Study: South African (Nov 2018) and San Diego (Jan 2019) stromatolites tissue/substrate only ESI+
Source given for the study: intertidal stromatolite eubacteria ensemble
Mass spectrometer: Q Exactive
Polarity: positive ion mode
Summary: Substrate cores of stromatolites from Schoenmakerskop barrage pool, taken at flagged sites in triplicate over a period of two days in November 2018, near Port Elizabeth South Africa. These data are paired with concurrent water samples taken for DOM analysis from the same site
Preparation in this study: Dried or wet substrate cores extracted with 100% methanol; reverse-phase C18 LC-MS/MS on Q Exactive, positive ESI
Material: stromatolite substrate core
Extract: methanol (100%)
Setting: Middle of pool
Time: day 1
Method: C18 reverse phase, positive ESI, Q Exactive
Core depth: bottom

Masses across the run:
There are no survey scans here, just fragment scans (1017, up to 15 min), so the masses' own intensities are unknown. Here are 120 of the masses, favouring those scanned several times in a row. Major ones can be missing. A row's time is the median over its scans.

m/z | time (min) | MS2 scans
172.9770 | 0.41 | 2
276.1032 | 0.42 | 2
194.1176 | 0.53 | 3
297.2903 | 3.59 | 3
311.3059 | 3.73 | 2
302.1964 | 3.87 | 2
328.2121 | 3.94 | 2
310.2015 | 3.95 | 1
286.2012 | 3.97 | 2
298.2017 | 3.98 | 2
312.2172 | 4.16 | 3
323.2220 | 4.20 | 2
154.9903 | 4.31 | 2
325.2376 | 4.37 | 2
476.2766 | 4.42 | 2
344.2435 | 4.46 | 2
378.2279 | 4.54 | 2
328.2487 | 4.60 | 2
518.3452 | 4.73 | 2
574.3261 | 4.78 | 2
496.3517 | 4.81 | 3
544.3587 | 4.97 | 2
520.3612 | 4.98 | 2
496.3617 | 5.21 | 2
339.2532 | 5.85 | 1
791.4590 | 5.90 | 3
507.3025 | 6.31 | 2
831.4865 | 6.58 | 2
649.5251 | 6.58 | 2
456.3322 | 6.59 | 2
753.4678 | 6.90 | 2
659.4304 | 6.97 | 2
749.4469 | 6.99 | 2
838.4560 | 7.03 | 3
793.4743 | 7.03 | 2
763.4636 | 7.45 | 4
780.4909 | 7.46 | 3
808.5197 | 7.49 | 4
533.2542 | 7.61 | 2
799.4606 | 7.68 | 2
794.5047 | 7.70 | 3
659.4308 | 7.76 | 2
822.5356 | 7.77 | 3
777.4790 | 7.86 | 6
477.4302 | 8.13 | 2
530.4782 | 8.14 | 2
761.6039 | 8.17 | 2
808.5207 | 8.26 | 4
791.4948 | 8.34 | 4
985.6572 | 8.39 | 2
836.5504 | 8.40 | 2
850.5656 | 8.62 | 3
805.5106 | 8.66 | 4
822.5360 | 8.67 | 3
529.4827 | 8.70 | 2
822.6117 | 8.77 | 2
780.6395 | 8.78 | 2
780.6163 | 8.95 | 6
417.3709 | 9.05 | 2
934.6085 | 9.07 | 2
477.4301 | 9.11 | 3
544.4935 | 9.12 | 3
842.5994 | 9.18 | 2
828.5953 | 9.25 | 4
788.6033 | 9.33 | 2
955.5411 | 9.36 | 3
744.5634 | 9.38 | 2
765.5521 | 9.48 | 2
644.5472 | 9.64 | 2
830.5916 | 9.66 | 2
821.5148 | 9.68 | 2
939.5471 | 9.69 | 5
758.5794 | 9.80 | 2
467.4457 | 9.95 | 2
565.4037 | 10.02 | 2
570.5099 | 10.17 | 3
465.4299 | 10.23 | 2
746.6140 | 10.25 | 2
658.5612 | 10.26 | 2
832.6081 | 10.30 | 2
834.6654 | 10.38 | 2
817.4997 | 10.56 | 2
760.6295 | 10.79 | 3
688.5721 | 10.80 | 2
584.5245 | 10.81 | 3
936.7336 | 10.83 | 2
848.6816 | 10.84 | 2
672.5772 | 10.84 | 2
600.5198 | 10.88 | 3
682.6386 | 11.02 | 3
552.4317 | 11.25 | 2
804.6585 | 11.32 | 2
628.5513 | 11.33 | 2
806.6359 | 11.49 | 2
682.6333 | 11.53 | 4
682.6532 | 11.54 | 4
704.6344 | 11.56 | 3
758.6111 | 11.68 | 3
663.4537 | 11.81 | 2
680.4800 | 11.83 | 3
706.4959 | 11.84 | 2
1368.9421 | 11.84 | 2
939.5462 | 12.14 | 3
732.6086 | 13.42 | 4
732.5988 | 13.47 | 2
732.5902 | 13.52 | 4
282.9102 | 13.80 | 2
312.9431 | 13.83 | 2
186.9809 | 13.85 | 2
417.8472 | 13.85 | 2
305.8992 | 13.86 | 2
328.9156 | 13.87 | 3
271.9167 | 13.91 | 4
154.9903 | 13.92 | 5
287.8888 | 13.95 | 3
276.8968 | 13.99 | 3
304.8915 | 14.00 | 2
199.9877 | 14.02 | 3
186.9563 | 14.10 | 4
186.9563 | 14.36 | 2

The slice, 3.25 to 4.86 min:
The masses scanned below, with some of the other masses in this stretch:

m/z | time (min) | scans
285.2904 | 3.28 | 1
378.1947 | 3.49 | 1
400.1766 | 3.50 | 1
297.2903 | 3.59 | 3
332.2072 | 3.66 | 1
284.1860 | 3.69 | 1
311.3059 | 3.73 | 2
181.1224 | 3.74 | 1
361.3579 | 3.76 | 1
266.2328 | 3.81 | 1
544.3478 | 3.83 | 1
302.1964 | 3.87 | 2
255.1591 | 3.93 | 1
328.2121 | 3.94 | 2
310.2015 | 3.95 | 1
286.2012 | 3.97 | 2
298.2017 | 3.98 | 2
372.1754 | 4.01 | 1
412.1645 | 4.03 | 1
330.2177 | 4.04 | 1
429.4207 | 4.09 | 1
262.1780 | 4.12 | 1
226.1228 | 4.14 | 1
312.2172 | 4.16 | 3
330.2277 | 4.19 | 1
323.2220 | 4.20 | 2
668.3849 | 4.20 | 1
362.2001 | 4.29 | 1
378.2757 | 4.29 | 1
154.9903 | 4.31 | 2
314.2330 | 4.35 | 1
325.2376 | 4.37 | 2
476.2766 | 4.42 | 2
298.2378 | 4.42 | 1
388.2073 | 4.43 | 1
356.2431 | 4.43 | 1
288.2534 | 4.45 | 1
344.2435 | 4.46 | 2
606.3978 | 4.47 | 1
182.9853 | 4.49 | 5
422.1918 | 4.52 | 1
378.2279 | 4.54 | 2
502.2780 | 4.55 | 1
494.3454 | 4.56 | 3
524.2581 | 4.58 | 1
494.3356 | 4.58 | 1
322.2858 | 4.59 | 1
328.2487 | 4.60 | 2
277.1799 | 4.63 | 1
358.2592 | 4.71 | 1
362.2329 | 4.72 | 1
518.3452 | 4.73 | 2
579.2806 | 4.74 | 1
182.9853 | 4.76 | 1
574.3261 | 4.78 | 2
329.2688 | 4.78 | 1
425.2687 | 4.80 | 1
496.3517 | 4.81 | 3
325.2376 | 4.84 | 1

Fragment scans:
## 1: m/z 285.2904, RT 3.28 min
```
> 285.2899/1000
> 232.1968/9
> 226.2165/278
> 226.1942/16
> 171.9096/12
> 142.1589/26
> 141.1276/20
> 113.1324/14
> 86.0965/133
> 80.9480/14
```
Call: Ion C17H37N2O+, likely [M+H]+ of C17H36N2O; structure open.
Peaks:
86.0965: C5H12N+
113.1324: C8H17+
141.1276: C9H17O+
142.1589: C9H20N+
226.2165: C14H28NO+
285.2899: C17H37N2O+ precursor

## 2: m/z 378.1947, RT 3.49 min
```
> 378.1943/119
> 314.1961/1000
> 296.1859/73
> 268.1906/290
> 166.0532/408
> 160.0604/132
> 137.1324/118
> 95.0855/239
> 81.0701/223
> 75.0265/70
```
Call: Ion C17H32NO6S+, likely [M+H]+ of C17H31NO6S; structure open. Likely class: Carboxylic acids and derivatives.
Peaks:
75.0265: C3H7S+
81.0701: C6H9+
95.0855: C7H11+
137.1324: C10H17+
160.0604: C6H10NO4+
166.0532: C5H12NO3S+
268.1906: C15H26NO3+
296.1859: C16H26NO4+
314.1961: C16H28NO5+
378.1943: C17H32NO6S+ precursor

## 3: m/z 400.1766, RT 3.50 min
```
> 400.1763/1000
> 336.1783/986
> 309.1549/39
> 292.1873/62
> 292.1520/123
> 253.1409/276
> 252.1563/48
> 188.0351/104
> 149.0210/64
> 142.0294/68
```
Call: Elutes with scan 2, and the two masses fit one molecule, C17H31NO6S, as [M+H]+ there and [M+Na]+ here. So this ion is probably C17H31NNaO6S+.
Peaks:
149.0210: C6H6NaO3+
252.1563: C12H23NNaO3+
253.1409: C12H22NaO4+
292.1520: C14H23NNaO4+
292.1873: C15H27NNaO3+
336.1783: C16H27NNaO5+
400.1763: C17H31NNaO6S+ precursor

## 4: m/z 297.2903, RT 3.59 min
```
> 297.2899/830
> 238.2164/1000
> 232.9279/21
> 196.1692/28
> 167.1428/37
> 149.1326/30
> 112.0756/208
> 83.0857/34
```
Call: Composition C18H37N2O+; not identified further.
Peaks:
112.0756: C6H10NO+
238.2164: C15H28NO+
297.2899: C18H37N2O+ precursor

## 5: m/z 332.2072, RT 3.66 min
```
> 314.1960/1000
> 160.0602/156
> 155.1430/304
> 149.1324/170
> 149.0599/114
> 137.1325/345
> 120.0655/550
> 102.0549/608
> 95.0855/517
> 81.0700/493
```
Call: Ion C16H30NO6+, likely [M+H]+ of C16H29NO6; structure open. Likely class: Carboxylic acids and derivatives.
Peaks:
81.0700: C6H9+
95.0855: C7H11+
102.0549: C4H8NO2+
120.0655: C4H10NO3+
137.1325: C10H17+
149.0599: C9H9O2+
149.1324: C11H17+
155.1430: C10H19O+
160.0602: C6H10NO4+
314.1960: C16H28NO5+

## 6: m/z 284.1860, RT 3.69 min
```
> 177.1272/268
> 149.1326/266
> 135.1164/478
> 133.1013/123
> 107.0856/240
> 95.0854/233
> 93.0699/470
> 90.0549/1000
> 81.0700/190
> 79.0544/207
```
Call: Composition C15H26NO4+; not identified further. Likely class: Carboxylic acids and derivatives.
Peaks:
79.0544: C6H7+
81.0700: C6H9+
90.0549: C3H8NO2+
93.0699: C7H9+
95.0854: C7H11+
107.0856: C8H11+
133.1013: C10H13+
135.1164: C10H15+
149.1326: C11H17+
177.1272: C12H17O+

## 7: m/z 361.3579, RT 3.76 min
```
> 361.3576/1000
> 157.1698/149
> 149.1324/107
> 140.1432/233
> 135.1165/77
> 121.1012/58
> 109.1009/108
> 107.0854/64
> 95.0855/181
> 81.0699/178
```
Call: Ion C24H45N2+, likely [M+H]+ of C24H44N2; structure open.
Ranked candidates for C24H44N2 [M+H]+:
CC(C)=CCCC(C)=CCCC(C)=CCN(CC=C(C)C)CCCCN (in silico) 0.21
not listed 0.79
Peaks:
81.0699: C6H9+
95.0855: C7H11+
107.0854: C8H11+
109.1009: C8H13+
121.1012: C9H13+
135.1165: C10H15+
140.1432: C9H18N+
149.1324: C11H17+
157.1698: C9H21N2+
361.3576: C24H45N2+ precursor

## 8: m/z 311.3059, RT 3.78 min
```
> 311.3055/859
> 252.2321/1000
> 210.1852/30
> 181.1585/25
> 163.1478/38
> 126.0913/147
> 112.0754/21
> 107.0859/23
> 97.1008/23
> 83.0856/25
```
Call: Composition C19H39N2O+; not identified further.
Peaks:
126.0913: C7H12NO+
252.2321: C16H30NO+
311.3055: C19H39N2O+ precursor

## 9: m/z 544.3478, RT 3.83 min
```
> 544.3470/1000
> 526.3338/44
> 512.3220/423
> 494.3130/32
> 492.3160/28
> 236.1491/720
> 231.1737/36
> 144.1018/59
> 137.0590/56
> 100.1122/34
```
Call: Level 4: C28H49NO9 | [M+H]+.
Peaks:
100.1122: C6H14N+
137.0590: C8H9O2+
144.1018: C7H14NO2+
231.1737: C16H23O+
236.1491: C10H22NO5+
494.3130: C27H44NO7+
512.3220: C27H46NO8+
544.3470: C28H50NO9+ precursor

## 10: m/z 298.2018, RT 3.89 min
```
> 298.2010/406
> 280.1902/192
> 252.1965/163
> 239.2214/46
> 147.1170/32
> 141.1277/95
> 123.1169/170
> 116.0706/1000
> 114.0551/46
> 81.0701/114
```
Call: Ion C16H28NO4+, likely [M+H]+ of C16H27NO4; structure open. Likely class: Carboxylic acids and derivatives.
Peaks:
81.0701: C6H9+
114.0551: C5H8NO2+
116.0706: C5H10NO2+
123.1169: C9H15+
141.1277: C9H17O+
252.1965: C15H26NO2+
280.1902: C16H26NO3+
298.2010: C16H28NO4+ precursor

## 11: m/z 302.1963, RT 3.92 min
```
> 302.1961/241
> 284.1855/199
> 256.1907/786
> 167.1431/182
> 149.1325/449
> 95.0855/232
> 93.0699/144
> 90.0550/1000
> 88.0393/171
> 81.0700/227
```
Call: Ion C15H28NO5+, likely [M+H]+ of C15H27NO5; structure open.
Peaks:
81.0700: C6H9+
88.0393: C3H6NO2+
90.0550: C3H8NO2+
93.0699: C7H9+
95.0855: C7H11+
149.1325: C11H17+
167.1431: C11H19O+
256.1907: C14H26NO3+
284.1855: C15H26NO4+
302.1961: C15H28NO5+ precursor

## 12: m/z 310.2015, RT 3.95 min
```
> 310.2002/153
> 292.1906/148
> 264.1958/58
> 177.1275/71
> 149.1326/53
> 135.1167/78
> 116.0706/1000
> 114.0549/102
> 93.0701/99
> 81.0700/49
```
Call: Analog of 3-hydroxylauroyl proline (CCCCCCCCCC(O)CC(=O)N1CCCC1C(=O)O); mass difference -4.0313, -H4. Ion C17H28NO4+, neutral C17H27NO4. Treat the relationship as a lead only.
Peaks:
81.0700: C6H9+
93.0701: C7H9+
114.0549: C5H8NO2+
116.0706: C5H10NO2+
177.1275: C12H17O+
264.1958: C16H26NO2+
292.1906: C17H26NO3+
310.2002: C17H28NO4+ precursor

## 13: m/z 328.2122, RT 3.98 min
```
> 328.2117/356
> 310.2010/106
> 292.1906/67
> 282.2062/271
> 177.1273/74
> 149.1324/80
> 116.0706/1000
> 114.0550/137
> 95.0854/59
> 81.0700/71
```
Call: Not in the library, but it fragments like 3-hydroxyundecanoyl proline (CCCCCCCCC(O)CC(=O)N1CCCC1C(=O)O) offset by +27.9949 = +CO. Formula C17H29NO5, [M+H]+. The formula is firmer than the structure.
Peaks:
81.0700: C6H9+
95.0854: C7H11+
114.0550: C5H8NO2+
116.0706: C5H10NO2+
149.1324: C11H17+
177.1273: C12H17O+
282.2062: C16H28NO3+
310.2010: C17H28NO4+
328.2117: C17H30NO5+ precursor

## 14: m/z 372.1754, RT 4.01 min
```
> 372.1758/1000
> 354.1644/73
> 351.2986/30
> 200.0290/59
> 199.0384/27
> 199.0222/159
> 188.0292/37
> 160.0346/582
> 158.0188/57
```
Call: Appears at about the same time as scan 13, and the two masses fit one molecule, C17H29NO5, as [M+H]+ there and [M+2Na-H]+ here. From this scan alone: Neutral losses: H2O to 354.1644. Tentative formulas, best first: C20H26N3O2S+, score 0.10.

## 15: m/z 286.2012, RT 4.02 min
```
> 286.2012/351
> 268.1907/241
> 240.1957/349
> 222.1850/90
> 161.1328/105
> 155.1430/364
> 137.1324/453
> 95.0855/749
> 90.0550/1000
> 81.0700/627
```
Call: Composition C15H28NO4+; not identified further. Likely class: Carboxylic acids and derivatives.
Peaks:
81.0700: C6H9+
90.0550: C3H8NO2+
95.0855: C7H11+
137.1324: C10H17+
155.1430: C10H19O+
161.1328: C12H17+
222.1850: C14H24NO+
240.1957: C14H26NO2+
268.1907: C15H26NO3+
286.2012: C15H28NO4+ precursor

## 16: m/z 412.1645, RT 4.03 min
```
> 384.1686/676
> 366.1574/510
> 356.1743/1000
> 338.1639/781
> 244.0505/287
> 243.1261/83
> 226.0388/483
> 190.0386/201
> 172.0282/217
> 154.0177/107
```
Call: Neutral losses: CO to 384.1686, CH2O2 to 366.1574, C2H2O3 to 338.1639.

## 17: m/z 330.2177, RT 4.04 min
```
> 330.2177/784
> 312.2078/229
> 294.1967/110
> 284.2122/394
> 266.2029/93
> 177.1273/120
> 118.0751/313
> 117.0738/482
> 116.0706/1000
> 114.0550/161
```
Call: Ion formula probably C19H28N3O2+.
Peaks:
114.0550: C5H8NO2+
116.0706: C5H10NO2+
177.1273: C12H17O+
284.2122: C18H26N3+
294.1967: C19H24N3+
312.2078: C19H26N3O+
330.2177: C19H28N3O2+ precursor

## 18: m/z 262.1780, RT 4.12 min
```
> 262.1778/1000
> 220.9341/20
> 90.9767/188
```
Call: Likely inorganic or metal-containing ion.

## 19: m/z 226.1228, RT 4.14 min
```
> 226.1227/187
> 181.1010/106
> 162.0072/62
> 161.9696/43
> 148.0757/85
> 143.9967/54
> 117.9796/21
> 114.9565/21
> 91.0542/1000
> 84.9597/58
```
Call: Composition C15H16NO+; not identified further.
Peaks:
91.0542: C7H7+
148.0757: C9H10NO+
181.1010: C14H13+
226.1227: C15H16NO+ precursor

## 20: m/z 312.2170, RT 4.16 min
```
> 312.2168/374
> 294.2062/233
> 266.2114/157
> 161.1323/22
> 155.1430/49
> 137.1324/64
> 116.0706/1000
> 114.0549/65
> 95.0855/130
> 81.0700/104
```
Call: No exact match. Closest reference: 3-hydroxydecanoyl proline, CCCCCCCC(O)CC(=O)N1CCCC1C(=O)O ([M+H]+ 286.2013), shifted by +26.0157 (+C2H2). Likely C17H29NO4, observed as [M+H]+. The link is tentative.
Peaks:
81.0700: C6H9+
95.0855: C7H11+
114.0549: C5H8NO2+
116.0706: C5H10NO2+
137.1324: C10H17+
161.1323: C12H17+
266.2114: C16H28NO2+
294.2062: C17H28NO3+
312.2168: C17H30NO4+ precursor

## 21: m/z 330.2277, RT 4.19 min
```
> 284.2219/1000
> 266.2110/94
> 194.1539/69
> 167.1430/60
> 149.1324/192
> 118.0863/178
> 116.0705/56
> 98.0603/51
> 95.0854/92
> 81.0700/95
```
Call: Ion C17H32NO5+, likely [M+H]+ of C17H31NO5; structure open. Likely class: Carboxylic acids and derivatives.
Peaks:
81.0700: C6H9+
95.0854: C7H11+
98.0603: C5H8NO+
116.0705: C5H10NO2+
118.0863: C5H12NO2+
149.1324: C11H17+
167.1430: C11H19O+
194.1539: C12H20NO+
266.2110: C16H28NO2+
284.2219: C16H30NO3+

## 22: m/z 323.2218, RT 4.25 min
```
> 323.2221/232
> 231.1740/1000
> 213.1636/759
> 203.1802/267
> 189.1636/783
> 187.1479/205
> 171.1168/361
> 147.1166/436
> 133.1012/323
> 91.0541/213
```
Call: Composition C19H31O4+; not identified further.
Peaks:
91.0541: C7H7+
133.1012: C10H13+
147.1166: C11H15+
171.1168: C13H15+
187.1479: C14H19+
189.1636: C14H21+
203.1802: C15H23+
213.1636: C16H21+
231.1740: C16H23O+
323.2221: C19H31O4+ precursor

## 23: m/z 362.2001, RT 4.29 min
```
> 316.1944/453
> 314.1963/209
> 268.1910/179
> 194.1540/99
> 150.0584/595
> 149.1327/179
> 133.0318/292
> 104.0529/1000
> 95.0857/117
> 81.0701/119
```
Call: Ion C17H32NO5S+, likely [M+H]+ of C17H31NO5S; structure open. Likely class: Carboxylic acids and derivatives.
Peaks:
81.0701: C6H9+
95.0857: C7H11+
104.0529: C4H10NS+
133.0318: C5H9O2S+
149.1327: C11H17+
150.0584: C5H12NO2S+
194.1540: C12H20NO+
268.1910: C15H26NO3+
314.1963: C16H28NO5+
316.1944: C16H30NO3S+

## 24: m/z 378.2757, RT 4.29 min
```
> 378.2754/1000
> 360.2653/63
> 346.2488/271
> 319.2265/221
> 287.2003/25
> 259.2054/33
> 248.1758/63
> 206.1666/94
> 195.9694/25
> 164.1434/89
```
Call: Ion C21H36N3O3+, likely [M+H]+ of C21H35N3O3; structure open.
Peaks:
164.1434: C11H18N+
206.1666: C14H22O+•
248.1758: C14H22N3O+
259.2054: C18H27O+
287.2003: C19H27O2+
319.2265: C20H31O3+
346.2488: C20H32N3O2+
360.2653: C21H34N3O2+
378.2754: C21H36N3O3+ precursor

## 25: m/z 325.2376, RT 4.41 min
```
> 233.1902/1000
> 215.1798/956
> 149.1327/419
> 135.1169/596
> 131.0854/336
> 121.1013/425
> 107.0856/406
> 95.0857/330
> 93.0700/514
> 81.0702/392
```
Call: Likely the lipid MG 16:3 (C19H32O4, [M+H]+).
Peaks:
81.0702: C6H9+
93.0700: C7H9+
95.0857: C7H11+
107.0856: C8H11+
121.1013: C9H13+
131.0854: C10H11+
135.1169: C10H15+
149.1327: C11H17+
215.1798: C16H23+
233.1902: C16H25O+

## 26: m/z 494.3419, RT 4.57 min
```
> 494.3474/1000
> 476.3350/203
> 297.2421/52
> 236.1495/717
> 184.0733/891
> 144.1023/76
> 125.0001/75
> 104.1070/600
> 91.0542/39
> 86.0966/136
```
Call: By mass alone: 144.1023 C7H14NO2+, 104.1070 C5H14NO+, 86.0966 C5H12N+.

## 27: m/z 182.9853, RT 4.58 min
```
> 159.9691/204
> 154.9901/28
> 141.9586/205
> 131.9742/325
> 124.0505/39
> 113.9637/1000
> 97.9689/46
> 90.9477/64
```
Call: Likely inorganic or metal-containing ion.

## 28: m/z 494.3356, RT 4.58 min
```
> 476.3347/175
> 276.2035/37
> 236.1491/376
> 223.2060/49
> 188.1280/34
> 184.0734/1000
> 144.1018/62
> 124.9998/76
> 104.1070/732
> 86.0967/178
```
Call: By mass alone: 144.1018 C7H14NO2+, 104.1070 C5H14NO+, 86.0967 C5H12N+. Tentative formulas, best first: C28H45N3NaO3+, score 0.09.

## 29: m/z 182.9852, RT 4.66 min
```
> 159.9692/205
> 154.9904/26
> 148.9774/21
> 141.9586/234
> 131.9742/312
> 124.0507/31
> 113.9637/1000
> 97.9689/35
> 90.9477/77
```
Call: Likely inorganic or metal-containing ion.

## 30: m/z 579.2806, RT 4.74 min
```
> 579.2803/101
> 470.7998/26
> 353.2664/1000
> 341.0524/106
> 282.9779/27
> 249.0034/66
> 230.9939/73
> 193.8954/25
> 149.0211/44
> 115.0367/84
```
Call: Likely the lipid SQMG 16:0 (C25H48O11S, [M+Na]+).
Peaks:
115.0367: C3H8NaO3+
230.9939: C6H8NaO6S+
353.2664: C19H38NaO4+
579.2803: C25H48NaO11S+ precursor

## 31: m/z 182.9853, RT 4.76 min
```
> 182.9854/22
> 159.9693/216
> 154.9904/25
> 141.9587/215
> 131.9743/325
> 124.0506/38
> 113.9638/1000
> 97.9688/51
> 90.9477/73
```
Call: Likely inorganic or metal-containing ion.

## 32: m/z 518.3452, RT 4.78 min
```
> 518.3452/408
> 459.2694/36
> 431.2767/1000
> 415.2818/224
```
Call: Ion formula probably C28H49NNaO6+. This scan alone may not settle the call.
Peaks:
415.2818: C24H40NaO4+
431.2767: C24H40NaO5+
518.3452: C28H49NNaO6+ precursor

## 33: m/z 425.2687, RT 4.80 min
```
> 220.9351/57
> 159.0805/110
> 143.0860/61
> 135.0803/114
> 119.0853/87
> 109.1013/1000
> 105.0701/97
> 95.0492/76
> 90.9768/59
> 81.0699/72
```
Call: Tentatively Apo-10a(2)-fucoxanthinal, CC(C=CC=O)=CC=CC=C(C)C=CC=C(C)C(=O)CC12OC1(C)CC(O)CC2(C)C or a related isomer (C27H36O4, [M+H]+). Likely class: Prenol lipids.
Ranked candidates for C27H36O4 [M+H]+:
Apo-10a(2)-fucoxanthinal, CC(C=CC=O)=CC=CC=C(C)C=CC=C(C)C(=O)CC12OC1(C)CC(O)CC2(C)C 0.40
CC(C=CC=O)=CC=CC=C(C)C=CC=C(C)C(=O)CC(=O)C1(C)CC(O)CC1(C)C (in silico) 0.05
not listed 0.55
Peaks:
81.0699: C6H9+
95.0492: C6H7O+
105.0701: C8H9+
109.1013: C8H13+
119.0853: C9H11+
135.0803: C9H11O+
143.0860: C11H11+
159.0805: C11H11O+

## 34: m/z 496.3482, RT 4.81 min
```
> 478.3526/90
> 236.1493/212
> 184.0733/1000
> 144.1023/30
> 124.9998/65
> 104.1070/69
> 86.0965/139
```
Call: By mass alone: 104.1070 C5H14NO+, 86.0965 C5H12N+.

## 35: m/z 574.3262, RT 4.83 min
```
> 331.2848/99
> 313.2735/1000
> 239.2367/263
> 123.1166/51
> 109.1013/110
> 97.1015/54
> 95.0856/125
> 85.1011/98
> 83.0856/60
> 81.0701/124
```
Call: Comes out with scan 30, and together they fit one molecule, C25H48O11S, as [M+Na]+ there and [M+NH4]+ here. A weak lead: SQMG 16:0, C25H48O11S, [M+NH4]+.
Peaks:
81.0701: C6H9+
83.0856: C6H11+
85.1011: C6H13+
95.0856: C7H11+
97.1015: C7H13+
109.1013: C8H13+
123.1166: C9H15+
239.2367: C16H31O+
313.2735: C19H37O3+
331.2848: C19H39O4+

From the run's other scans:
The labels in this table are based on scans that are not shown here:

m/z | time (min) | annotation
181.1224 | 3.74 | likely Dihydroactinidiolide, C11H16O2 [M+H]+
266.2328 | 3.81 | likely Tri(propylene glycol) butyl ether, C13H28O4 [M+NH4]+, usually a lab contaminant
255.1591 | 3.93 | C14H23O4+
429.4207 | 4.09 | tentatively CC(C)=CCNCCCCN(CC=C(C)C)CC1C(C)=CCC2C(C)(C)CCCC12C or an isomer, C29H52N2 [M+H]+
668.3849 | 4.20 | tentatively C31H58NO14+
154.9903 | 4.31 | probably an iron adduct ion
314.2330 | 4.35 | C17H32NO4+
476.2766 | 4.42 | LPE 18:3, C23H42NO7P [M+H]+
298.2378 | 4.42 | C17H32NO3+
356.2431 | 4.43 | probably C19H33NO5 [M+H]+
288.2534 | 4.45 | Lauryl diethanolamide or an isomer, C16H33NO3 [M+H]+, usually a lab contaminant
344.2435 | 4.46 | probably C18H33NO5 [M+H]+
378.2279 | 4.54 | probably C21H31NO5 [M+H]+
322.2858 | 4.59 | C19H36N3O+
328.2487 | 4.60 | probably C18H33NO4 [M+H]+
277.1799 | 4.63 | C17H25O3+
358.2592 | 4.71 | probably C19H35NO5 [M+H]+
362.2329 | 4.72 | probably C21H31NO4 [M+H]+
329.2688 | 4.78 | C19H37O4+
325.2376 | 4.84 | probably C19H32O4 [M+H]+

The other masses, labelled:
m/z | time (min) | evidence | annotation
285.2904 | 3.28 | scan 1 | probably C17H36N2O [M+H]+
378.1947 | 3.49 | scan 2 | probably C17H31NO6S [M+H]+
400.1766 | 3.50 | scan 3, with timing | probably [M+Na]+ of the molecule that gives 378.1947 (C17H31NO6S)
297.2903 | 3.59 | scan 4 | C18H37N2O+
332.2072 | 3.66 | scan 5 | probably C16H29NO6 [M+H]+
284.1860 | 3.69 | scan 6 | C15H26NO4+
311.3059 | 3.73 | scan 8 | C19H39N2O+
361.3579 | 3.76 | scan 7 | probably C24H44N2 [M+H]+
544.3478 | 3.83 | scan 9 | probably C28H49NO9 [M+H]+
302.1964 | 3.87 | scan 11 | probably C15H27NO5 [M+H]+
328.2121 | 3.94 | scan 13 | probably C17H29NO5 [M+H]+
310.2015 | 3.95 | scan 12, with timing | probably [M+H-H2O]+ of the molecule that gives 328.2121 (C17H29NO5)
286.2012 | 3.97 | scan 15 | C15H28NO4+
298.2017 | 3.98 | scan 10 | probably C16H27NO4 [M+H]+
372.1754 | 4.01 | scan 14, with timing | probably [M+2Na-H]+ of the molecule that gives 328.2121 (C17H29NO5)
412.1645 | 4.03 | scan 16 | not assigned
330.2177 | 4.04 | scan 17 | tentatively C19H28N3O2+
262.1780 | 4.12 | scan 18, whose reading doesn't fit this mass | not assigned
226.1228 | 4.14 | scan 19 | C15H16NO+
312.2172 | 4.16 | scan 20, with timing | probably [M+H-H2O]+ of the molecule that gives 330.2277 (C17H31NO5)
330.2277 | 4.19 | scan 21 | probably C17H31NO5 [M+H]+
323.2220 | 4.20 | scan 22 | C19H31O4+
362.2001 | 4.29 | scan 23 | probably C17H31NO5S [M+H]+
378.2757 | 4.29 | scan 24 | probably C21H35N3O3 [M+H]+
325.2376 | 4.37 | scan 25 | likely MG 16:3, C19H32O4 [M+H]+
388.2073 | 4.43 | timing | probably [M+2Na-H]+ of the molecule that gives 344.2435 (C18H33NO5)
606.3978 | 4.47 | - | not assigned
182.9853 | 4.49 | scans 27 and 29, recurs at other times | probably an inorganic or metal-containing ion (perhaps background, or a peak's tail)
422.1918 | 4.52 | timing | probably [M+2Na-H]+ of the molecule that gives 378.2279 (C21H31NO5)
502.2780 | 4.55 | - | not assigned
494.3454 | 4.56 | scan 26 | not assigned
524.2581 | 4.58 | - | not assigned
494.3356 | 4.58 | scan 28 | not assigned
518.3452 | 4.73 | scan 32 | tentatively C28H49NNaO6+
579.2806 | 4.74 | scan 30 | likely SQMG 16:0, C25H48O11S [M+Na]+
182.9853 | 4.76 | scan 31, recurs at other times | probably an inorganic or metal-containing ion (perhaps background, or a peak's tail)
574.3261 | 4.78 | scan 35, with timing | probably [M+NH4]+ of the molecule that gives 579.2806 (likely SQMG 16:0)
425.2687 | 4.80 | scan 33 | tentatively Apo-10a(2)-fucoxanthinal or an isomer, C27H36O4 [M+H]+
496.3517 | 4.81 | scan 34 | not assigned

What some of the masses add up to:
- At 3.49 min, 2 masses probably come from one molecule, C17H31NO6S: 378.1947 [M+H]+ and 400.1766 [M+Na]+.
- At 3.94 min, 3 masses probably come from one molecule, C17H29NO5: 328.2121 [M+H]+, 310.2015 [M+H-H2O]+ and 372.1754 [M+2Na-H]+.
- At 4.19 min, 2 masses probably come from one molecule, C17H31NO5: 330.2277 [M+H]+ and 312.2172 [M+H-H2O]+.
- At 4.46 min, 2 masses probably come from one molecule, C18H33NO5: 344.2435 [M+H]+ and 388.2073 [M+2Na-H]+.
- At 4.54 min, 2 masses probably come from one molecule, C21H31NO5: 378.2279 [M+H]+ and 422.1918 [M+2Na-H]+.
- At 4.74 min, 2 masses probably come from one molecule, likely SQMG 16:0 (C25H48O11S): 579.2806 [M+Na]+ and 574.3261 [M+NH4]+.